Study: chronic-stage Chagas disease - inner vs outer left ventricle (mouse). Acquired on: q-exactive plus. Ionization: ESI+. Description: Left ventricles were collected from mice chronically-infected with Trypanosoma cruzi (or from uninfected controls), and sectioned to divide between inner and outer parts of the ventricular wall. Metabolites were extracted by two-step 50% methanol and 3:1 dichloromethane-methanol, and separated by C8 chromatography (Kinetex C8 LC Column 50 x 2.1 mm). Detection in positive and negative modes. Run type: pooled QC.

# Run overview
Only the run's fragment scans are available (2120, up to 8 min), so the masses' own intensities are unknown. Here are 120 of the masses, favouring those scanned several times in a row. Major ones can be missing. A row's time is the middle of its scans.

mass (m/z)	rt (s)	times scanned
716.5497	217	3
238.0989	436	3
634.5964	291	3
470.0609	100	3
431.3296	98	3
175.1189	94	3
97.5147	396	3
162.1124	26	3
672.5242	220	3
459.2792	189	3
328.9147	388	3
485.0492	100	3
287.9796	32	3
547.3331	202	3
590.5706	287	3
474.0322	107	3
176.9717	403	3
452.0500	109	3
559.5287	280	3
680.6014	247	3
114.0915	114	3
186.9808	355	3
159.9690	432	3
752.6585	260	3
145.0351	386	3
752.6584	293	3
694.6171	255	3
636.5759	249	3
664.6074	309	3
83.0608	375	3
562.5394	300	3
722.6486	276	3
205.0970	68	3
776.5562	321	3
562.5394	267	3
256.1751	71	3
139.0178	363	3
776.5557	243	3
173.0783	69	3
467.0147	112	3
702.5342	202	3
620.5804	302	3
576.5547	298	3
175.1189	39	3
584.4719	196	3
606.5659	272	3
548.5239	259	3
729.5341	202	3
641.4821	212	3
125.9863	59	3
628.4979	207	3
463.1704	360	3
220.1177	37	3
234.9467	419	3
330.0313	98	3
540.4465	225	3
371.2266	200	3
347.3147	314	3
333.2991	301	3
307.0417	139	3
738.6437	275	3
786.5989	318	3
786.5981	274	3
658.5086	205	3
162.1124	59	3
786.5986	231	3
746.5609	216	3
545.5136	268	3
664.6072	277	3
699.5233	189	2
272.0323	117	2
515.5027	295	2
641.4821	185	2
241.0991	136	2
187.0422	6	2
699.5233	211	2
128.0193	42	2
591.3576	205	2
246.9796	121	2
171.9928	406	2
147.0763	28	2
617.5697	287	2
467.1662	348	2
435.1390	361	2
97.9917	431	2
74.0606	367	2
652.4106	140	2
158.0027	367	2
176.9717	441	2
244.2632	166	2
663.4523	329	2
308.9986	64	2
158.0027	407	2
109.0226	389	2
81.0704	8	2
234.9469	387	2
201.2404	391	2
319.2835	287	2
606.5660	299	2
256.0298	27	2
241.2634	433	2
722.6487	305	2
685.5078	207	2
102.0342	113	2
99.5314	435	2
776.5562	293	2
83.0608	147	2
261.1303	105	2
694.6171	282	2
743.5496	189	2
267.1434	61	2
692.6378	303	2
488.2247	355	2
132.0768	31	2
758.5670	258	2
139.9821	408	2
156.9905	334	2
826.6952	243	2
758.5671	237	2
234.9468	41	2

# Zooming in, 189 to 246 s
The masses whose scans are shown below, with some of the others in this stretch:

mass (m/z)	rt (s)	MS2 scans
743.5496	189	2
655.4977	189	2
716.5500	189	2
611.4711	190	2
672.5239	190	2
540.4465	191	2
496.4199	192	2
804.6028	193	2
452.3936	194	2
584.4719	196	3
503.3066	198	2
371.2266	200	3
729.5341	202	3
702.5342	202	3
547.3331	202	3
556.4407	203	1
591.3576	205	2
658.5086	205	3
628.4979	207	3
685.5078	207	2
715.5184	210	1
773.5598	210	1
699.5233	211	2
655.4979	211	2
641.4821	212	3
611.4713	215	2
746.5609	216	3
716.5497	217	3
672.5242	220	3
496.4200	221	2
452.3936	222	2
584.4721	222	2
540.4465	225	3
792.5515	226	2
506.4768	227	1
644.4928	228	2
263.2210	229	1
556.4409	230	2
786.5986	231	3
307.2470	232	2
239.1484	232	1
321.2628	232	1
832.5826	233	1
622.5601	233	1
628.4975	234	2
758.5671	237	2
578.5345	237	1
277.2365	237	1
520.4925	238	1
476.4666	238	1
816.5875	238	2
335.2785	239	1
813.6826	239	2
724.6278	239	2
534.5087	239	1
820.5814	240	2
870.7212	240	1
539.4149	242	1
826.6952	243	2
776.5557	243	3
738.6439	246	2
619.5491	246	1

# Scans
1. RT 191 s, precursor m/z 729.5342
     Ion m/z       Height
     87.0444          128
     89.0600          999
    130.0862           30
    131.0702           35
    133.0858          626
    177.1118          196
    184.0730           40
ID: Best ion formula, uncertain: C37H77O13+. Likely class: Organooxygen compounds.
Peaks: 87.0444 C4H7O2+ | 89.0600 C4H9O2+

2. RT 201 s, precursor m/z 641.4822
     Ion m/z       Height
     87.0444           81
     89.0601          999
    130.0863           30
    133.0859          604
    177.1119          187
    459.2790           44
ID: C33H69O11+; most likely C33H68O11 as [M+H]+. No structure assigned.
Peaks: 87.0444 C4H7O2+ | 89.0601 C4H9O2+ | 459.2790 C20H43O11+
Structure candidates for C33H68O11 [M+H]+, most likely first: C13-Alcohol-10-ethoxylate, CCCCCCCCCCCCCOCCOCCOCCOCCOCCOCCOCCOCCOCCOCCO, p=16% | something else, p=84%

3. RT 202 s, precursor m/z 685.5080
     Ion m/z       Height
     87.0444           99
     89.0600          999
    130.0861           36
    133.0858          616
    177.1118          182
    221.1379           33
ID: Formula candidates: C36H69N4O8+, score 0.10. Low-mass fragments fit 89.0600 C4H9O2+, 87.0444 C4H7O2+. Possible markers: 89.0600 (polyethylene glycol unit).

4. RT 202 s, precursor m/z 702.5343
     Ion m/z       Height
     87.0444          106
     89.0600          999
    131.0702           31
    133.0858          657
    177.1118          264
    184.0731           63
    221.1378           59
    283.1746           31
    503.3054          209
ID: C35H76NO12+; most likely C35H72O12 as [M+NH4]+. No structure assigned. Likely class: Organooxygen compounds.
Peaks: 87.0444 C4H7O2+ | 89.0600 C4H9O2+ | 221.1378 C10H21O5+ | 503.3054 C22H47O12+
Structure candidates for C35H72O12 [M+NH4]+, most likely first: CCCCCCCCCCCCCOCCOCCOCCOCCOCCOCCOCCOCCOCCOCCOCCO, p=46% | CC(C)CCCCCCCCCCOCCOCCOCCOCCOCCOCCOCCOCCOCCOCCOCCO, p=4% | something else, p=50%

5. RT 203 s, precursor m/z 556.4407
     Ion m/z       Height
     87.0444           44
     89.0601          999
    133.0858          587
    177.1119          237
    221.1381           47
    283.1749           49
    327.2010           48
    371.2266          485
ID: [M+NH4]+ of C28H58O9; probably Octaethylene glycol monododecyl ether, CCCCCCCCCCCCOCCOCCOCCOCCOCCOCCOCCOCCO or a near isomer. Likely class: Organooxygen compounds.
Peaks: 87.0444 C4H7O2+ | 89.0601 C4H9O2+ | 221.1381 C10H21O5+ | 283.1749 C12H27O7+ | 327.2010 C14H31O8+ | 371.2266 C16H35O9+

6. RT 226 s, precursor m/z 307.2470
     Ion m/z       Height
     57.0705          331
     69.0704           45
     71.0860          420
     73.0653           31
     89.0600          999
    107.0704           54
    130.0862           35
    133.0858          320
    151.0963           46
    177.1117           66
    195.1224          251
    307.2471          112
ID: The ion is C16H35O5+. Likely class: Organooxygen compounds.
Peaks: 57.0705 C4H9+ | 69.0704 C5H9+ | 71.0860 C5H11+ | 89.0600 C4H9O2+ | 107.0704 C4H11O3+ | 151.0963 C6H15O4+ | 195.1224 C8H19O5+ | 307.2471 precursor

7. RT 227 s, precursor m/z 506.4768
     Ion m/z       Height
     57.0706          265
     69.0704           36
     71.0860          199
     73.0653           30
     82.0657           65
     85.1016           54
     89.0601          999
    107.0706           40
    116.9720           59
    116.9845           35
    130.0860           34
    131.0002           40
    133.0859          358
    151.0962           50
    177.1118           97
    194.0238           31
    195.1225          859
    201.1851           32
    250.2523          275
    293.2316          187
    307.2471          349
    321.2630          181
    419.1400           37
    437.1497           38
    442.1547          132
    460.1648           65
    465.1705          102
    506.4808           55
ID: The ion is C29H64NO5+. Likely class: Organooxygen compounds.
Peaks: 57.0706 C4H9+ | 71.0860 C5H11+ | 85.1016 C6H13+ | 151.0962 C6H15O4+ | 195.1225 C8H19O5+ | 250.2523 C17H32N+ | 293.2316 C15H33O5+ | 307.2471 C16H35O5+ | 321.2630 C17H37O5+ | 506.4808 precursor

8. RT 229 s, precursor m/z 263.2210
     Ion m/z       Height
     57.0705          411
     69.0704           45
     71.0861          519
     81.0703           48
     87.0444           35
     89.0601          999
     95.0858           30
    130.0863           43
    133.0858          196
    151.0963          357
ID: The ion is C14H31O4+. Likely class: Organooxygen compounds.
Peaks: 57.0705 C4H9+ | 69.0704 C5H9+ | 71.0861 C5H11+ | 81.0703 C6H9+ | 151.0963 C6H15O4+

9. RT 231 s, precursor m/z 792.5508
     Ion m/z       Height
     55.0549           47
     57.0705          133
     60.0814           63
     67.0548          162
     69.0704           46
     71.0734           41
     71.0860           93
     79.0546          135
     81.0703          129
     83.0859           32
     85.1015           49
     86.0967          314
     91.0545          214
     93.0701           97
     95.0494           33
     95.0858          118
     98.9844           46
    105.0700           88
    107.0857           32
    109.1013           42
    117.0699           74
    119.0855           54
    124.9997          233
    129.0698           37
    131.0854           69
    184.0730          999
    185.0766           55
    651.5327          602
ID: Best ion formula, uncertain: C45H79NO8P+. Likely class: Glycerophospholipids.
Peaks: 55.0549 C4H7+ | 57.0705 C4H9+ | 60.0814 C3H10N+ | 67.0548 C5H7+ | 69.0704 C5H9+ | 71.0860 C5H11+ | 79.0546 C6H7+ | 81.0703 C6H9+ | 85.1015 C6H13+ | 86.0967 C5H12N+ | 91.0545 C7H7+ | 93.0701 C7H9+ | 95.0858 C7H11+ | 98.9844 H4O4P+ | 105.0700 C8H9+ | 109.1013 C8H13+ | 117.0699 C9H9+ | 119.0855 C9H11+ | 124.9997 C2H6O4P+ | 131.0854 C10H11+ | 184.0730 C5H15NO4P+

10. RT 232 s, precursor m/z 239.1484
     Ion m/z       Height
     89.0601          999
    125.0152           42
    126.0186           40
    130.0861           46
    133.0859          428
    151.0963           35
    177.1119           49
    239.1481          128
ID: [M+H]+ of C10H22O6; best candidate, uncertain: pentaethylene glycol, OCCOCCOCCOCCOCCO. Likely class: Organooxygen compounds.
Peaks: 89.0601 C4H9O2+ | 239.1481 precursor
Structure candidates for C10H22O6 [M+H]+, most likely first: pentaethylene glycol, OCCOCCOCCOCCOCCO, p=54% | something else, p=46%

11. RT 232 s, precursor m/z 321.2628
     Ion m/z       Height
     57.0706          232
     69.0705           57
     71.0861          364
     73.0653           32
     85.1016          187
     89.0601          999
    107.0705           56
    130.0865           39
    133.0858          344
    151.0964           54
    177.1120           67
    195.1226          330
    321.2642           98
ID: C17H37O5+; most likely C17H36O5 as [M+H]+. No structure assigned. Likely class: Organooxygen compounds.
Peaks: 57.0706 C4H9+ | 69.0705 C5H9+ | 71.0861 C5H11+ | 85.1016 C6H13+ | 107.0705 C4H11O3+ | 151.0964 C6H15O4+ | 195.1226 C8H19O5+ | 321.2642 precursor

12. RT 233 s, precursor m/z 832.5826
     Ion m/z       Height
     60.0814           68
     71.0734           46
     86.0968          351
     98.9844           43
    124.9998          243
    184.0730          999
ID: Fragments are those of a phosphatidylcholine. Mass fits PC 40:7, C48H82NO8P, as [M+H]+. Only the total of carbons and double bonds is known.
Peaks: 60.0814 C3H10N+ | 86.0968 C5H12N+ | 98.9844 H4O4P+ | 124.9998 C2H6O4P+ | 184.0730 C5H15NO4P+

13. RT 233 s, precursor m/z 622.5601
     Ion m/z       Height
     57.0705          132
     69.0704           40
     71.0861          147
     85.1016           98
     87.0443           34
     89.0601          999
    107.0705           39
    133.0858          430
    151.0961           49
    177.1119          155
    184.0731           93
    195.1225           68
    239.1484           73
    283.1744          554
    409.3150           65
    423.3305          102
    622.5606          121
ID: Best ion formula, uncertain: C35H76NO7+.
Peaks: 57.0705 C4H9+ | 71.0861 C5H11+ | 85.1016 C6H13+ | 151.0961 C6H15O4+ | 195.1225 C8H19O5+ | 239.1484 C10H23O6+ | 283.1744 C12H27O7+ | 409.3150 C21H45O7+ | 423.3305 C22H47O7+ | 622.5606 precursor
Structure candidates for C35H72O7 [M+NH4]+, most likely first: CCCCCCCCCCCCCOCCOCCOCCOCCOCCOCCOCCCCCCCCCC, p=15% | CCCCCCCCCCCCCCCCCCCCCCCOCCOCCOCCOCCOCCOCCO (in silico), p=9% | something else, p=76%

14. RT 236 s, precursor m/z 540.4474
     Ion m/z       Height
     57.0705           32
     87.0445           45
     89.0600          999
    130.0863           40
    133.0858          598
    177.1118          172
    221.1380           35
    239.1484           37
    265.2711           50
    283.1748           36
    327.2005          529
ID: [M+NH4]+ of C28H58O8; a weak lead is CCCCCCCCCCCCCCOCCOCCOCCOCCOCCOCCOCCO or something close to it. Likely class: Organooxygen compounds.
Peaks: 87.0445 C4H7O2+ | 327.2005 C14H31O8+

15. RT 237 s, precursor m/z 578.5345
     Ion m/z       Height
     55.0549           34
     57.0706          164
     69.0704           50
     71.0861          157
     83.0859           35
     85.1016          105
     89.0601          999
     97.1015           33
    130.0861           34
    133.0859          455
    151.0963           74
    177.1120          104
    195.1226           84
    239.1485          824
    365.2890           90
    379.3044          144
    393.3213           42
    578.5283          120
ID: C33H72NO6+; most likely C33H68O6 as [M+NH4]+. No structure assigned.
Peaks: 57.0706 C4H9+ | 69.0704 C5H9+ | 71.0861 C5H11+ | 85.1016 C6H13+ | 151.0963 C6H15O4+ | 195.1226 C8H19O5+ | 239.1485 C10H23O6+ | 365.2890 C19H41O6+ | 379.3044 C20H43O6+ | 393.3213 C21H45O6+
Structure candidates for C33H68O6 [M+NH4]+, most likely first: CCCCCCCCCCCCCOCCOCCOCCOCCOCCOCCCCCCCCCC, p=13% | CCCCCCCCCCCCCCCCCCCCCCCOCCOCCOCCOCCOCCO (in silico), p=6% | something else, p=81%

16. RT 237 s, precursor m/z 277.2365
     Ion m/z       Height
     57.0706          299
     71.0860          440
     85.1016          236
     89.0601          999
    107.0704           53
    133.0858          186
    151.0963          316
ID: [M+H]+ of C15H32O4; best candidate, uncertain: 2-[2-(2-nonoxyethoxy)ethoxy]ethanol, CCCCCCCCCOCCOCCOCCO. Likely class: Organooxygen compounds.
Peaks: 57.0706 C4H9+ | 71.0860 C5H11+ | 85.1016 C6H13+ | 107.0704 C4H11O3+ | 151.0963 C6H15O4+
Structure candidates for C15H32O4 [M+H]+, most likely first: 2-[2-(2-nonoxyethoxy)ethoxy]ethanol, CCCCCCCCCOCCOCCOCCO, p=64% | something else, p=36%

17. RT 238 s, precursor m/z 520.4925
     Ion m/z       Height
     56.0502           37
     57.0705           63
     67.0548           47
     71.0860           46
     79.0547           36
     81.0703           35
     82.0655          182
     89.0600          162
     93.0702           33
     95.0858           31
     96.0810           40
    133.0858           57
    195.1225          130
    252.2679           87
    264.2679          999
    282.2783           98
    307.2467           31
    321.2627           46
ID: The ion is C30H66NO5+. This scan alone may not settle the call.
Peaks: 57.0705 C4H9+ | 67.0548 C5H7+ | 71.0860 C5H11+ | 195.1225 C8H19O5+ | 252.2679 C17H34N+ | 264.2679 C18H34N+ | 282.2783 C18H36NO+ | 321.2627 C17H37O5+

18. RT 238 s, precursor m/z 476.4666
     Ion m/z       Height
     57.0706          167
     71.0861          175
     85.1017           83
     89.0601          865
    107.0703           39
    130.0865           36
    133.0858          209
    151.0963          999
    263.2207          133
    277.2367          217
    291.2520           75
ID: [M+NH4]+ of C28H58O4; a weak lead is 2-[2-(2-docosoxyethoxy)ethoxy]ethanol, CCCCCCCCCCCCCCCCCCCCCCOCCOCCOCCO or something close to it. Likely class: Organooxygen compounds.
Peaks: 57.0706 C4H9+ | 71.0861 C5H11+ | 85.1017 C6H13+ | 151.0963 C6H15O4+ | 277.2367 C15H33O4+

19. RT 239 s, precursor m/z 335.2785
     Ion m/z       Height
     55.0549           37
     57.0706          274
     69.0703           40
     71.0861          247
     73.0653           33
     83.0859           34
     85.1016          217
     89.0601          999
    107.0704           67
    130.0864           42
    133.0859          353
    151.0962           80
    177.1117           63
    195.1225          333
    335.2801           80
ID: [M+H]+ of C18H38O5; a weak lead is 2-[2-[2-(2-decoxyethoxy)ethoxy]ethoxy]ethanol, CCCCCCCCCCOCCOCCOCCOCCO or something close to it. Likely class: Organooxygen compounds.
Peaks: 57.0706 C4H9+ | 69.0703 C5H9+ | 71.0861 C5H11+ | 85.1016 C6H13+ | 107.0704 C4H11O3+ | 151.0962 C6H15O4+ | 195.1225 C8H19O5+ | 335.2801 precursor

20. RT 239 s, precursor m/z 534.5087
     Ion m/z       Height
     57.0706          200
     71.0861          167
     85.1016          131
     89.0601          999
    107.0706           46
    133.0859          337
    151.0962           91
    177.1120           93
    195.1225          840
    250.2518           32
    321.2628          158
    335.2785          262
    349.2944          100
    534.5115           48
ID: C31H68NO5+; most likely C31H64O5 as [M+NH4]+. No structure assigned. Likely class: Organooxygen compounds.
Peaks: 57.0706 C4H9+ | 71.0861 C5H11+ | 85.1016 C6H13+ | 107.0706 C4H11O3+ | 151.0962 C6H15O4+ | 195.1225 C8H19O5+ | 321.2628 C17H37O5+ | 335.2785 C18H39O5+ | 349.2944 C19H41O5+ | 534.5115 precursor
Structure candidates for C31H64O5 [M+NH4]+, most likely first: CCCCCCCCCCCCCCCCCCCCCCCOCCOCCOCCOCCO (in silico), p=15% | 1-[2-[2-[2-(2-decoxyethoxy)ethoxy]ethoxy]ethoxy]tridecane, CCCCCCCCCCCCCOCCOCCOCCOCCOCCCCCCCCCC, p=6% | CCCCCCCCCCCCOCCOCCOCCOCCOCCCCCCCCCCC (in silico), p=3% | something else, p=76%

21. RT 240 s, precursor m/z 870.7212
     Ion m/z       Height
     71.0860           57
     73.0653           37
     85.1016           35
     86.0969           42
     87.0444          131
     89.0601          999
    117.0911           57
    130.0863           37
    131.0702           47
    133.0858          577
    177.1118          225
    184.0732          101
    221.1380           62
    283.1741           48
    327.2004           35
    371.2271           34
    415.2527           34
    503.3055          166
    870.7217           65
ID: Low-mass fragments fit 117.0911 C6H13O2+, 89.0601 C4H9O2+, 87.0444 C4H7O2+, 71.0860 C5H11+. Possible markers: 89.0601 (polyethylene glycol unit).

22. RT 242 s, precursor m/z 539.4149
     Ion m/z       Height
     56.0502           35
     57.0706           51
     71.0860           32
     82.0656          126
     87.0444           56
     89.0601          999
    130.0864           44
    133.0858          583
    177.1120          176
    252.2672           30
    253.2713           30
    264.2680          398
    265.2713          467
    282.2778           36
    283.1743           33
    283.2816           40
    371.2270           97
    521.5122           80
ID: [M+H]+ of C28H58O9; a weak lead is Octaethylene glycol monododecyl ether, CCCCCCCCCCCCOCCOCCOCCOCCOCCOCCOCCOCCO or something close to it. Likely class: Organooxygen compounds.
Peaks: 57.0706 C4H9+ | 87.0444 C4H7O2+ | 89.0601 C4H9O2+ | 371.2270 C16H35O9+
Structure candidates for C28H58O9 [M+H]+, most likely first: Octaethylene glycol monododecyl ether, CCCCCCCCCCCCOCCOCCOCCOCCOCCOCCOCCOCCO, p=43% | something else, p=57%

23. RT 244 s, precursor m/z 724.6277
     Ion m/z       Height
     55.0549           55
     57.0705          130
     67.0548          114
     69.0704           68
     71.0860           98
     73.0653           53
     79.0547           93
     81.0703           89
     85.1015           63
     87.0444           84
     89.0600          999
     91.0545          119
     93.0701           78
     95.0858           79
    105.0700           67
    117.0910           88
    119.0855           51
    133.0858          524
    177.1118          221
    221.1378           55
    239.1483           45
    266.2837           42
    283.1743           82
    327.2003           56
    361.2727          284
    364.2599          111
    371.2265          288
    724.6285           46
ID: Low-mass fragments fit 119.0855 C9H11+, 117.0910 C6H13O2+, 105.0700 C8H9+, 95.0858 C7H11+, 93.0701 C7H9+, 91.0545 C7H7+, 89.0600 C4H9O2+, 87.0444 C4H7O2+, 85.1015 C6H13+, 81.0703 C6H9+, 79.0547 C6H7+, 73.0653 C4H9O+, 71.0860 C5H11+, 69.0704 C5H9+, 67.0548 C5H7+, 57.0705 C4H9+, 55.0549 C4H7+. Possible markers: 89.0600 (polyethylene glycol unit).

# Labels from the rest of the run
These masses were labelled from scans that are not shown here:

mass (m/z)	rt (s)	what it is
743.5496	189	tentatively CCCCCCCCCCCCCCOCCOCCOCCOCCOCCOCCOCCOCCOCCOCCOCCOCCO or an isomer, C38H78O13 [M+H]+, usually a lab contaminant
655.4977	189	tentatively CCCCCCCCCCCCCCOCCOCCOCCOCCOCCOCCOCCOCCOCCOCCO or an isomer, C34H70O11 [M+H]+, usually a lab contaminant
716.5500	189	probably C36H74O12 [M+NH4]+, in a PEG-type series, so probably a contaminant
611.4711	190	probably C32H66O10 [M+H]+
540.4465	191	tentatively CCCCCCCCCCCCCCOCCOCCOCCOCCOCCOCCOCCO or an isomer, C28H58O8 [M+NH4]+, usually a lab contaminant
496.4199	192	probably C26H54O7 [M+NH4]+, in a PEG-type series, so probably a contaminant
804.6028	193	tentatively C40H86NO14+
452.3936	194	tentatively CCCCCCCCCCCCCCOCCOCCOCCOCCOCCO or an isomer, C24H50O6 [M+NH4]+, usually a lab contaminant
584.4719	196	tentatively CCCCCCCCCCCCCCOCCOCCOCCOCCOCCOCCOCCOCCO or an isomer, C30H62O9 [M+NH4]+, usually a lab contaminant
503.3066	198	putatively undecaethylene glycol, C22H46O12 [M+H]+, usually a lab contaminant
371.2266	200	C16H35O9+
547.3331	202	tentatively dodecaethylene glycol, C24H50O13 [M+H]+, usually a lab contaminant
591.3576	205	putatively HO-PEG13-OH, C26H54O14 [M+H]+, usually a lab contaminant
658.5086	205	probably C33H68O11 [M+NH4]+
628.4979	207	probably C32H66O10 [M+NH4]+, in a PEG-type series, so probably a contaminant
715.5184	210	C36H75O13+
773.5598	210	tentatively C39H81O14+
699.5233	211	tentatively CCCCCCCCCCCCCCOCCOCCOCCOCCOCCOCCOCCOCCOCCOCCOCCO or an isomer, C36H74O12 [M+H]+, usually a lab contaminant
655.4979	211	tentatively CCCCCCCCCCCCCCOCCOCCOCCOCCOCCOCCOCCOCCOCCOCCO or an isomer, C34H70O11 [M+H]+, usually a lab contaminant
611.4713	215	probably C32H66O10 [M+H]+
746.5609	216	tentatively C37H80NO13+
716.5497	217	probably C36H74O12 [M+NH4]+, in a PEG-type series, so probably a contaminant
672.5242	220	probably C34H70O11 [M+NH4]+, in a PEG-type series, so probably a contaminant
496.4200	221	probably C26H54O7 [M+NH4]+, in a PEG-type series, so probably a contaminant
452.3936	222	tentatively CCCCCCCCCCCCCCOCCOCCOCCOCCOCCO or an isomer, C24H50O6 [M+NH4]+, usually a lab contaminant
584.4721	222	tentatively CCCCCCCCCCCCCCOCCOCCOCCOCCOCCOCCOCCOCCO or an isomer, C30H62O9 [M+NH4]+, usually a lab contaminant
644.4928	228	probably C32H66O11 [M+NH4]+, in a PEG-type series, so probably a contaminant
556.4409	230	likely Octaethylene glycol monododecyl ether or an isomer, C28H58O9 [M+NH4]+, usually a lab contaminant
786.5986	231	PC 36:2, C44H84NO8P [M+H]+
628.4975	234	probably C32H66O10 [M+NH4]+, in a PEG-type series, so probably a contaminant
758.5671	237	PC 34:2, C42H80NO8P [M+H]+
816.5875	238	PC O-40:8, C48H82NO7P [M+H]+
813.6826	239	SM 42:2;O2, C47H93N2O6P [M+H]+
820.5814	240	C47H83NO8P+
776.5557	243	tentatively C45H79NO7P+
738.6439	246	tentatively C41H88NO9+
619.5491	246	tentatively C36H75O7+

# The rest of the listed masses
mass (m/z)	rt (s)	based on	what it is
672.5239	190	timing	probably [M+NH4]+ of the molecule that gives 655.4977 (C34H70O11), usually a lab contaminant
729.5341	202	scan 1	tentatively C37H77O13+
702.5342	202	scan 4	probably C35H72O12 [M+NH4]+
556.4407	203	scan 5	likely Octaethylene glycol monododecyl ether or an isomer, C28H58O9 [M+NH4]+, usually a lab contaminant
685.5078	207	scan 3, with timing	probably [M+H]+ of the molecule that gives 702.5342 (C35H72O12)
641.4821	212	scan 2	probably C33H68O11 [M+H]+
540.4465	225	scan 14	tentatively CCCCCCCCCCCCCCOCCOCCOCCOCCOCCOCCOCCO or an isomer, C28H58O8 [M+NH4]+, usually a lab contaminant
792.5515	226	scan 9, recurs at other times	tentatively C45H79NO8P+ (perhaps background, or a peak's tail)
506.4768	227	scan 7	C29H64NO5+
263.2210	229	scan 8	C14H31O4+
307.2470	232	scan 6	C16H35O5+
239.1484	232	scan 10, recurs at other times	tentatively pentaethylene glycol, C10H22O6 [M+H]+, usually a lab contaminant (perhaps background, or a peak's tail)
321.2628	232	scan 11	probably C17H36O5 [M+H]+
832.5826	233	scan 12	PC 40:7, C48H82NO8P [M+H]+
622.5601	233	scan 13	tentatively C35H76NO7+
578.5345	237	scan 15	probably C33H68O6 [M+NH4]+
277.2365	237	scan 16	tentatively 2-[2-(2-nonoxyethoxy)ethoxy]ethanol, C15H32O4 [M+H]+, usually a lab contaminant
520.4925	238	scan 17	probably C30H66NO5+
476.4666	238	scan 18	tentatively 2-[2-(2-docosoxyethoxy)ethoxy]ethanol or an isomer, C28H58O4 [M+NH4]+, usually a lab contaminant
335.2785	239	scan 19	tentatively 2-[2-[2-(2-decoxyethoxy)ethoxy]ethoxy]ethanol or an isomer, C18H38O5 [M+H]+, usually a lab contaminant
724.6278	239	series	probably an ethoxylated polymer, in a series with steps of C2H4O
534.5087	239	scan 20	probably C31H64O5 [M+NH4]+
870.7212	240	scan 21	unknown
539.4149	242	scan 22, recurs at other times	tentatively Octaethylene glycol monododecyl ether or an isomer, C28H58O9 [M+H]+, usually a lab contaminant (perhaps background, or a peak's tail)
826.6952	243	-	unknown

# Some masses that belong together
- At 189 s, 2 masses probably come from one molecule, tentatively CCCCCCCCCCCCCCOCCOCCOCCOCCOCCOCCOCCOCCOCCOCCO or an isomer (C34H70O11), usually a lab contaminant: 655.4977 [M+H]+ and 672.5239 [M+NH4]+.
- At 202 s, 2 masses probably come from one molecule, C35H72O12: 702.5342 [M+NH4]+ and 685.5078 [M+H]+.